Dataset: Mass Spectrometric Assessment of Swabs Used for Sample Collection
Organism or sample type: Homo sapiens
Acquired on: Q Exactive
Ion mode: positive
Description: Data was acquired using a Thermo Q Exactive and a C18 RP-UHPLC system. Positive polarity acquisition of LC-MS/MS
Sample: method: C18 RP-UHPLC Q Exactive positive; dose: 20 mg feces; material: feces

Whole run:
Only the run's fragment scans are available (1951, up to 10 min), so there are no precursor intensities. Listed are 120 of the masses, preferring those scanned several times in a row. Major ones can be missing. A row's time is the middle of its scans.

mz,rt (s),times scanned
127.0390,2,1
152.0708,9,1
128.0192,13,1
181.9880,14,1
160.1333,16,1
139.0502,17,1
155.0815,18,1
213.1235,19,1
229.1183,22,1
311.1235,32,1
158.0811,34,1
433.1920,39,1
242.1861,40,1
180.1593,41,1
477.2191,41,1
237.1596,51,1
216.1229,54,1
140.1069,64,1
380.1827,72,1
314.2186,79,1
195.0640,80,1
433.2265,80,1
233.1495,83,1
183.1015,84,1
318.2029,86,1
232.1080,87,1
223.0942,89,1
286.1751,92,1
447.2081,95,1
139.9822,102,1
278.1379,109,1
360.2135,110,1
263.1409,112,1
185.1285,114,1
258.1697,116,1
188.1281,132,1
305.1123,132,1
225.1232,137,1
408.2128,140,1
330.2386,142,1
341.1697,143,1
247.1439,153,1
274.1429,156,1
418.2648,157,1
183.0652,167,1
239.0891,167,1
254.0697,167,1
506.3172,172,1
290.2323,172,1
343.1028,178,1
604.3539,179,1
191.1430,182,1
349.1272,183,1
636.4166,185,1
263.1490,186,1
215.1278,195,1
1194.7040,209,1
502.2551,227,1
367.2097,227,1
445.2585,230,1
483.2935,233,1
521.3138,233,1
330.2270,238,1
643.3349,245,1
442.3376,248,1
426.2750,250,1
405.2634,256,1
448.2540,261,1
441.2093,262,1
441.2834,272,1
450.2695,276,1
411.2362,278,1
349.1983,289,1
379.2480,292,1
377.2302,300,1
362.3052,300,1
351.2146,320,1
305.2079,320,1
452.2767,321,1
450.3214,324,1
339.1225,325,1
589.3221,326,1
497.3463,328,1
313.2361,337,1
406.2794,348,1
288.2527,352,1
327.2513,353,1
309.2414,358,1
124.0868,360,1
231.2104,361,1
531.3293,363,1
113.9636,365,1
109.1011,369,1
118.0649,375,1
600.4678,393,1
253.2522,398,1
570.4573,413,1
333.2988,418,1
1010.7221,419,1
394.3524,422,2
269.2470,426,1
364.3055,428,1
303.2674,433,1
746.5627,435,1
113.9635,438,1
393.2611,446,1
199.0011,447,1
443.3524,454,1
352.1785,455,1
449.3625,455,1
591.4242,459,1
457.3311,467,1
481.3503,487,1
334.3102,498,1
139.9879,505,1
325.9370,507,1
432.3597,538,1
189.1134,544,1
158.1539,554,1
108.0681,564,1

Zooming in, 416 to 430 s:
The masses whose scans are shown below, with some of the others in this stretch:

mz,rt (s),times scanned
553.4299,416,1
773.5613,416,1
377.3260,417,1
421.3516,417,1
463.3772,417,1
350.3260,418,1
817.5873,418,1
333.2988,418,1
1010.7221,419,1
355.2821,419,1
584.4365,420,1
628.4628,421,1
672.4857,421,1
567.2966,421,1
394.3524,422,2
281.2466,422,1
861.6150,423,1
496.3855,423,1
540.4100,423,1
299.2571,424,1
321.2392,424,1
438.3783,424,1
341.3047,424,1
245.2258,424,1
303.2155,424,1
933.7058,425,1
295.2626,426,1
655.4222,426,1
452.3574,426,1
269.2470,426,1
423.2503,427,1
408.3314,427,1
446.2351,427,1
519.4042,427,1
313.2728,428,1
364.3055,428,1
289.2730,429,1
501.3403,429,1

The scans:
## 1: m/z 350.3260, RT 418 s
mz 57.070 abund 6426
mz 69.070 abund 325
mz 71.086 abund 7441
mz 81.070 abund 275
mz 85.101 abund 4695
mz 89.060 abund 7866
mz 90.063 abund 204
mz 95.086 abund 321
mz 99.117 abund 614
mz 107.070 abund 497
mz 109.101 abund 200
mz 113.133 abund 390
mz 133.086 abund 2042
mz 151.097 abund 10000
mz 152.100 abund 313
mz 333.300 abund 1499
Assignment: Precursor loses NH3 to 333.300. Tentatively 2-[2-(2-tridecoxyethoxy)ethoxy]ethanol, CCCCCCCCCCCCCOCCOCCOCCO or a related isomer (C19H40O4, [M+NH4]+). Class: Organooxygen compounds.

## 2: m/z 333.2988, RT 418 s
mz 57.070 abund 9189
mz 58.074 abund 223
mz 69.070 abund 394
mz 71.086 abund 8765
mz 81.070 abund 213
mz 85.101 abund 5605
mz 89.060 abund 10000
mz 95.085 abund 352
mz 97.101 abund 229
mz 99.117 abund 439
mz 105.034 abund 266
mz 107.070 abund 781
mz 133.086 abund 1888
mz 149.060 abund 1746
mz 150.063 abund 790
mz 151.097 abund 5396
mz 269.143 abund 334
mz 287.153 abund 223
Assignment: Elutes with scan 1, and the two masses fit one molecule, C19H40O4, as [M+NH4]+ there and [M+H]+ here. Tentatively 2-[2-(2-tridecoxyethoxy)ethoxy]ethanol, CCCCCCCCCCCCCOCCOCCOCCO or a related isomer (C19H40O4, [M+H]+). Class: Organooxygen compounds.

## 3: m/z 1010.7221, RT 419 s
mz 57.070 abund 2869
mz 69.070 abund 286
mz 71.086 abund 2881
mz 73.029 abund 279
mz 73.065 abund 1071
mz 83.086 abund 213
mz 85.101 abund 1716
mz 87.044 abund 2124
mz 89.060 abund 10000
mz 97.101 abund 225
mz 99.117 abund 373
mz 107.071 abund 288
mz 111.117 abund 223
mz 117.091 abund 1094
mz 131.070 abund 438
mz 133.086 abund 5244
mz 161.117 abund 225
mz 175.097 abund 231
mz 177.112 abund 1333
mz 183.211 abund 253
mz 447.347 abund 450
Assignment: Ion C49H104NO19+, likely [M+NH4]+ of C49H100O19; structure open.
Ranked candidates for C49H100O19 [M+NH4]+: CCCCCCCCCCCCCOCCOCCOCCOCCOCCOCCOCCOCCOCCOCCOCCOCCOCCOCCOCCOCCOCCOCCO: 0.18 | CC(C)CCCCCCCCCCOCCOCCOCCOCCOCCOCCOCCOCCOCCOCCOCCOCCOCCOCCOCCOCCOCCOCCO: 0.05 | other: 0.77

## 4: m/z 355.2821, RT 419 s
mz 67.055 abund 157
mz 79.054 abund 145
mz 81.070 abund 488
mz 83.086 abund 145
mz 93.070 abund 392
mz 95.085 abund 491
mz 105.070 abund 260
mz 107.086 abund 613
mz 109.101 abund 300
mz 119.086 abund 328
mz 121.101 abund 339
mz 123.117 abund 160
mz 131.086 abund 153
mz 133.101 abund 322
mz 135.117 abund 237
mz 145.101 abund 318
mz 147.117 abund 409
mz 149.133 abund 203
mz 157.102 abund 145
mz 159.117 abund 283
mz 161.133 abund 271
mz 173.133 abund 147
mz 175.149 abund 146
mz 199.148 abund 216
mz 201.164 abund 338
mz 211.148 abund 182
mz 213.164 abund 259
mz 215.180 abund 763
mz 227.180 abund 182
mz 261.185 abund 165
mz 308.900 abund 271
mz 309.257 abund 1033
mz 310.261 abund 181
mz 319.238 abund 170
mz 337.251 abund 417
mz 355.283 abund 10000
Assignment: Comes out with scan 1, and the two masses fit one molecule, C19H40O4, as [M+NH4]+ there and [M+Na]+ here. So this ion is probably C19H40NaO4+.

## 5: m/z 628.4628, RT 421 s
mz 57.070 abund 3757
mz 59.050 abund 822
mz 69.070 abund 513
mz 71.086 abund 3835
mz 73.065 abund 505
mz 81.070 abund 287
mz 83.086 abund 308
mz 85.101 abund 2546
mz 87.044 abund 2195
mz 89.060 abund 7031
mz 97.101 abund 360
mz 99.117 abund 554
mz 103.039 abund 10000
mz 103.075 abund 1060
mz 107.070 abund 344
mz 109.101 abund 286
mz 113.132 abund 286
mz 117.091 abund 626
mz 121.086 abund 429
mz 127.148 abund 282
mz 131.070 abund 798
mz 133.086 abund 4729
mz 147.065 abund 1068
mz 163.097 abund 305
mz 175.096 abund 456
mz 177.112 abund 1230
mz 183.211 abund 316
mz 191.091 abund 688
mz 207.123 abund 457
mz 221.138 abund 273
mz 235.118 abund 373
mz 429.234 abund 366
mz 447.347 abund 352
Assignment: Tentatively CCCCCCCCCCCCCOCCOCCOCCOCCOCCOCCOCCOCCOCC(=O)O or a related isomer (C31H62O11, [M+NH4]+). Class: Carboxylic acids and derivatives.

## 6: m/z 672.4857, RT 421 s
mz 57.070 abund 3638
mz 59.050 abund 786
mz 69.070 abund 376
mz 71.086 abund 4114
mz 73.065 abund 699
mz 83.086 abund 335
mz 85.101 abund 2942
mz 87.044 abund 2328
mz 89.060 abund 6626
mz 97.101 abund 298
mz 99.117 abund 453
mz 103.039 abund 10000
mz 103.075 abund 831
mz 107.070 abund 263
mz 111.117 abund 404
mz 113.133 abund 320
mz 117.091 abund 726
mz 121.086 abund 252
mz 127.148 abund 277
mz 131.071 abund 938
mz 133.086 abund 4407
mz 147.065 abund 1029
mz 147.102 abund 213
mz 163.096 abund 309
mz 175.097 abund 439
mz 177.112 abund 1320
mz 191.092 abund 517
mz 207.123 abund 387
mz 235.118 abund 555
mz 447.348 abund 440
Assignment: Tentatively CCCCCCCCCCCCCOCCOCCOCCOCCOCCOCCOCCOCCOCCOCC(=O)O or a related isomer (C33H66O12, [M+NH4]+). Class: Carboxylic acids and derivatives.

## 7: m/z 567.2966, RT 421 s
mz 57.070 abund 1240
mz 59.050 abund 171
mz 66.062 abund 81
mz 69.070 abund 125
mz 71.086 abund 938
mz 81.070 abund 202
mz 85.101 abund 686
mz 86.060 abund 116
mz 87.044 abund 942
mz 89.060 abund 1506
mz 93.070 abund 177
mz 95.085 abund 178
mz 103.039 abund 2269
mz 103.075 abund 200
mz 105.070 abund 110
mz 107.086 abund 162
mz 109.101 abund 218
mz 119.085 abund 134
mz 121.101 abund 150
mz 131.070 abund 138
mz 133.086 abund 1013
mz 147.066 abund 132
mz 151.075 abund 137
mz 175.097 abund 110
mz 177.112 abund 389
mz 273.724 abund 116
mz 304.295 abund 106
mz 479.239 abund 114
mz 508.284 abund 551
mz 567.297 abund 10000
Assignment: Fragments with one fitting formula: 103.039 C4H7O3+, 89.060 C4H9O2+, 87.044 C4H7O2+, 71.086 C5H11+, 57.070 C4H9+. Often a marker: 89.060 (polyethylene glycol unit); isomers are possible. Formula candidates: C33H43O8+ 0.22. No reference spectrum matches.

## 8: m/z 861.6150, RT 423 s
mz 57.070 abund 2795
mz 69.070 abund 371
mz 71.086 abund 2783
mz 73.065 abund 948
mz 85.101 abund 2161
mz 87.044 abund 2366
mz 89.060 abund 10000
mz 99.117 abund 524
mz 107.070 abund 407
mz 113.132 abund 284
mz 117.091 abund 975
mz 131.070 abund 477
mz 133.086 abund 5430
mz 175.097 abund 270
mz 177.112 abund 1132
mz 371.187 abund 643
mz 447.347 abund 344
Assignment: Tentatively CCCCCCCCCCCCCOCCOCCOCCOCCOCCOCCOCCOCCOCCOCCOCCOCCOCCOCCOCCO or a related isomer (C43H88O16, [M+H]+). Class: Organooxygen compounds.

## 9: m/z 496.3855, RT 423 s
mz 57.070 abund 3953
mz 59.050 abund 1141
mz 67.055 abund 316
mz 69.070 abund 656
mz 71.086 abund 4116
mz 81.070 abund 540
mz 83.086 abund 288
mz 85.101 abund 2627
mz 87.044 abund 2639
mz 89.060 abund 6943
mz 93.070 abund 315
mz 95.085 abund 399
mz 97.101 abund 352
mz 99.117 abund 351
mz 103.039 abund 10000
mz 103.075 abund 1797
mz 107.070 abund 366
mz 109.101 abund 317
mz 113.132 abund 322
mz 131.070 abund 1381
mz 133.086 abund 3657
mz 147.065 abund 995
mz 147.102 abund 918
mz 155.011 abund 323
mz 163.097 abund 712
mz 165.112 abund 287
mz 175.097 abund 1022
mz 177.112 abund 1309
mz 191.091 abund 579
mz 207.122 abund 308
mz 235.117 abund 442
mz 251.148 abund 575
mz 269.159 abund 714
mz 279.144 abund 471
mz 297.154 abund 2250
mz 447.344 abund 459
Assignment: Tentatively CCCCCCCCCCCCCOCCOCCOCCOCCOCCOCC(=O)O or a related isomer (C25H50O8, [M+NH4]+). Class: Carboxylic acids and derivatives.

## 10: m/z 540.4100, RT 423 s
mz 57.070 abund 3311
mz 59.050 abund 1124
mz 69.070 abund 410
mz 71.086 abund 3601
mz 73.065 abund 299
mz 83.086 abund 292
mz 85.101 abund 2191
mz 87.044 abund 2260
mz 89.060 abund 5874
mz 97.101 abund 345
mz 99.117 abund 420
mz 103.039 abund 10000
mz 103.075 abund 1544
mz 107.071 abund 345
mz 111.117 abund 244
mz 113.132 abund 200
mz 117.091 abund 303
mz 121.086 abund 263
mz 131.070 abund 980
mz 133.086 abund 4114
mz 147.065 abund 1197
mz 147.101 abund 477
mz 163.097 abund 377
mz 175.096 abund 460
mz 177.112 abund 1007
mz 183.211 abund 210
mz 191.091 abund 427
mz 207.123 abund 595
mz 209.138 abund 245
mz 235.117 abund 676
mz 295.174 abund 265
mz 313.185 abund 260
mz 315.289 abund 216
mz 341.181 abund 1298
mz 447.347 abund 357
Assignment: Tentatively CCCCCCCCCCCCCOCCOCCOCCOCCOCCOCCOCC(=O)O or a related isomer (C27H54O9, [M+NH4]+). Class: Carboxylic acids and derivatives.

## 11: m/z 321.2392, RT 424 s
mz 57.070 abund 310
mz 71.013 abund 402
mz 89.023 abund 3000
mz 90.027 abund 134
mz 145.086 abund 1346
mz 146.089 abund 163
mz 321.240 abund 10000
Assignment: Ion C18H34NaO3+, likely [M+Na]+ of C18H34O3; structure open. Class: Fatty Acyls. This ion alone may not settle the call.

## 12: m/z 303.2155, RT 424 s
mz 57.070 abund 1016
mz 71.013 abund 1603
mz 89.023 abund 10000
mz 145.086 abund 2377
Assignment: [M+H]+ of C16H30O5; best candidate, uncertain: dibutyl 2-butoxybutanedioate, CCCCOC(=O)CC(OCCCC)C(=O)OCCCC.
Ranked candidates for C16H30O5 [M+H]+: dibutyl 2-butoxybutanedioate, CCCCOC(=O)CC(OCCCC)C(=O)OCCCC: 0.60 | bis(2-methylpropyl) 2-(2-methylpropoxy)butanedioate, CC(C)COC(=O)CC(OCC(C)C)C(=O)OCC(C)C: 0.09 | other: 0.31

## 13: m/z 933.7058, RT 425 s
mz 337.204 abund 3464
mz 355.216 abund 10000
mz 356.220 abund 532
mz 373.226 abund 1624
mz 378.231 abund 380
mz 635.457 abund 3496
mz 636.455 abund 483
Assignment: Tentative composition C48H101O16+. This ion alone may not settle the call. Much of the strong signal is not assigned to this ion.

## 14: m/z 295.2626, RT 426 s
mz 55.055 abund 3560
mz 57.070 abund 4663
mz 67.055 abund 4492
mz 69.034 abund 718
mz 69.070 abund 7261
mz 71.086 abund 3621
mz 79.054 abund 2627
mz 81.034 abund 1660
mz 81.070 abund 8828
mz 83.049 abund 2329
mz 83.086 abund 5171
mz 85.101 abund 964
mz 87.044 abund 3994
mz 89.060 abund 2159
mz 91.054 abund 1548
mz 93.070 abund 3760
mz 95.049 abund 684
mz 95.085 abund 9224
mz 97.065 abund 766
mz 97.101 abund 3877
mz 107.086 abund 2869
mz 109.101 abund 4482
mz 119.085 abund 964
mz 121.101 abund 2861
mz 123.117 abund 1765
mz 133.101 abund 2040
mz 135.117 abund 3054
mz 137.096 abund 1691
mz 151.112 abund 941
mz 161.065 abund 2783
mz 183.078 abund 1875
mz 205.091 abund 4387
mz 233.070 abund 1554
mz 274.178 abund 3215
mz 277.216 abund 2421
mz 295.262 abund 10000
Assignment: A weak lead: FA 18:1;O methyl ester, C19H36O3, [M+H-H2O]+.

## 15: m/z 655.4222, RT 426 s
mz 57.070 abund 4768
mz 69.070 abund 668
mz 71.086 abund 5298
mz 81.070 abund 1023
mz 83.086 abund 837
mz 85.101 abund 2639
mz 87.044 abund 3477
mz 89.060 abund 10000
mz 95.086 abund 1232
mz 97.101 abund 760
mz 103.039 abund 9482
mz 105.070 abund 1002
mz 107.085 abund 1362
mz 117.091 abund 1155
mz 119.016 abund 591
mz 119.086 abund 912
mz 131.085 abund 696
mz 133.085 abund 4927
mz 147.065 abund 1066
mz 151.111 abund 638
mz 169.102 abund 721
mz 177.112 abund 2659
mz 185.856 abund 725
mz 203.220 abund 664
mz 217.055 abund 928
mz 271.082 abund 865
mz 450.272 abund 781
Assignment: Fragments with one fitting formula: 103.039 C4H7O3+, 89.060 C4H9O2+, 87.044 C4H7O2+, 71.086 C5H11+, 57.070 C4H9+. Often a marker: 89.060 (polyethylene glycol unit); isomers are possible. Formula candidates: C39H59O8+ 0.22; C32H63O13+ 0.18. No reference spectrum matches.

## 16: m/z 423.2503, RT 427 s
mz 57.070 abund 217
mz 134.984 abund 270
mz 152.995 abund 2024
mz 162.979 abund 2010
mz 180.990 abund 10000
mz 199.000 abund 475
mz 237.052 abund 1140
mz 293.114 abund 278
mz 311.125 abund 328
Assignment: [M+H]+ of C20H39O7P; best candidate, uncertain: dibutyl 2-dibutoxyphosphorylbutanedioate, CCCCOC(=O)CC(C(=O)OCCCC)P(=O)(OCCCC)OCCCC. Class: Organic phosphonic acids and derivatives.
Ranked candidates for C20H39O7P [M+H]+: dibutyl 2-dibutoxyphosphorylbutanedioate, CCCCOC(=O)CC(C(=O)OCCCC)P(=O)(OCCCC)OCCCC: 0.63 | other: 0.37

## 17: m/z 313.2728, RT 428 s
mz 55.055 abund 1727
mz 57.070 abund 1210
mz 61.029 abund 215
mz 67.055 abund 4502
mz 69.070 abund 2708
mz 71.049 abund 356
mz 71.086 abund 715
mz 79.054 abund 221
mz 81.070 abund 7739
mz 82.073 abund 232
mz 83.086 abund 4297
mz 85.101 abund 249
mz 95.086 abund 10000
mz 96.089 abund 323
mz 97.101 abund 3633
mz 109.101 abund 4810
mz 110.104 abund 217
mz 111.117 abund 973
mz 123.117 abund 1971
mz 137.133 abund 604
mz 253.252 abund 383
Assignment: A weak lead: MG 16:0, C19H38O4, [M+H-H2O]+.

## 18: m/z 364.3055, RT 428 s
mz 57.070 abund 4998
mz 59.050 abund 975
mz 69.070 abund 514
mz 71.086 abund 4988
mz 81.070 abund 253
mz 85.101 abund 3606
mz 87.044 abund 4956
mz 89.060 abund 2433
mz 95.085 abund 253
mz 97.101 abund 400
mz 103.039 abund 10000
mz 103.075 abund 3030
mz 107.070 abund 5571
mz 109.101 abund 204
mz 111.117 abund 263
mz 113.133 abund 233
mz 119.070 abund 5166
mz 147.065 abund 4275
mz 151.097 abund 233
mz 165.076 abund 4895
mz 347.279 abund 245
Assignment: Ion C19H42NO5+, likely [M+NH4]+ of C19H38O5; structure open.
Ranked candidates for C19H38O5 [M+NH4]+: 2-[2-(2-tridecoxyethoxy)ethoxy]acetic acid, CCCCCCCCCCCCCOCCOCCOCC(=O)O: 0.36 | other: 0.64

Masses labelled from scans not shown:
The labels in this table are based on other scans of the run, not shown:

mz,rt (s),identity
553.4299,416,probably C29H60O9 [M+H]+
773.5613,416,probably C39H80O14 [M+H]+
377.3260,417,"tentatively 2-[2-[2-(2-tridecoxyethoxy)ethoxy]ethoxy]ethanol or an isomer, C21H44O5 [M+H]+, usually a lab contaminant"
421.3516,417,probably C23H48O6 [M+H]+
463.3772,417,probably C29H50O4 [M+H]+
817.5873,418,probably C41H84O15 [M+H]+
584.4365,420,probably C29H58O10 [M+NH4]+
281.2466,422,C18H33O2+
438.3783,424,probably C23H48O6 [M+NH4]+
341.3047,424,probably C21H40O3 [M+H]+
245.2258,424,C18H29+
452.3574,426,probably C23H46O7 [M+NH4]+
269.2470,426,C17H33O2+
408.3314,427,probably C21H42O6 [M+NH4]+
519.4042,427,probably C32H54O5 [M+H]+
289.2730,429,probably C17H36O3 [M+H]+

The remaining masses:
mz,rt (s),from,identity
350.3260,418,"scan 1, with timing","probably [M+NH4]+ of the molecule that gives 333.2988 (tentatively 2-[2-(2-tridecoxyethoxy)ethoxy]ethanol or an isomer), usually a lab contaminant"
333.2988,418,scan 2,"tentatively 2-[2-(2-tridecoxyethoxy)ethoxy]ethanol or an isomer, C19H40O4 [M+H]+, usually a lab contaminant"
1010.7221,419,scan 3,probably C49H100O19 [M+NH4]+
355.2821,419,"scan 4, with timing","probably [M+Na]+ of the molecule that gives 333.2988 (tentatively 2-[2-(2-tridecoxyethoxy)ethoxy]ethanol or an isomer), usually a lab contaminant"
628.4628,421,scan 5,"tentatively CCCCCCCCCCCCCOCCOCCOCCOCCOCCOCCOCCOCCOCC(=O)O or an isomer, C31H62O11 [M+NH4]+, usually a lab contaminant"
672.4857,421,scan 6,"tentatively CCCCCCCCCCCCCOCCOCCOCCOCCOCCOCCOCCOCCOCCOCC(=O)O or an isomer, C33H66O12 [M+NH4]+, usually a lab contaminant"
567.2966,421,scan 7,unassigned
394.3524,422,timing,"probably [M+NH4]+ of the molecule that gives 377.3260 (C21H44O5), usually a lab contaminant"
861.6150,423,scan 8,"tentatively CCCCCCCCCCCCCOCCOCCOCCOCCOCCOCCOCCOCCOCCOCCOCCOCCOCCOCCOCCO or an isomer, C43H88O16 [M+H]+, usually a lab contaminant"
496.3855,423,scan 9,"tentatively CCCCCCCCCCCCCOCCOCCOCCOCCOCCOCC(=O)O or an isomer, C25H50O8 [M+NH4]+, usually a lab contaminant"
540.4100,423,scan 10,"tentatively CCCCCCCCCCCCCOCCOCCOCCOCCOCCOCCOCC(=O)O or an isomer, C27H54O9 [M+NH4]+, usually a lab contaminant"
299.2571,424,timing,probably [M+H]+ of the molecule that gives 321.2392 (C18H34O3)
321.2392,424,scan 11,probably C18H34O3 [M+Na]+
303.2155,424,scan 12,"tentatively dibutyl 2-butoxybutanedioate, C16H30O5 [M+H]+, usually a lab contaminant"
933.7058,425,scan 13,tentatively C48H101O16+ (the spectrum may be mixed)
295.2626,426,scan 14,"tentatively FA 18:1;O methyl ester, C19H36O3 [M+H-H2O]+"
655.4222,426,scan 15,unassigned
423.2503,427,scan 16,"tentatively dibutyl 2-dibutoxyphosphorylbutanedioate, C20H39O7P [M+H]+, usually a lab contaminant"
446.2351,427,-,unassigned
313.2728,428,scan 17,"tentatively MG 16:0, C19H38O4 [M+H-H2O]+"
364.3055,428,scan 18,probably C19H38O5 [M+NH4]+
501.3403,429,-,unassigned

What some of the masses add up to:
- At 417 s, 2 masses probably come from one molecule, tentatively 2-[2-[2-(2-tridecoxyethoxy)ethoxy]ethoxy]ethanol or an isomer (C21H44O5), usually a lab contaminant: 377.3260 [M+H]+ and 394.3524 [M+NH4]+.
- At 418 s, 3 masses probably come from one molecule, tentatively 2-[2-(2-tridecoxyethoxy)ethoxy]ethanol or an isomer (C19H40O4), usually a lab contaminant: 333.2988 [M+H]+, 355.2821 [M+Na]+ and 350.3260 [M+NH4]+.
- At 424 s, 2 masses probably come from one molecule, C18H34O3: 321.2392 [M+Na]+ and 299.2571 [M+H]+.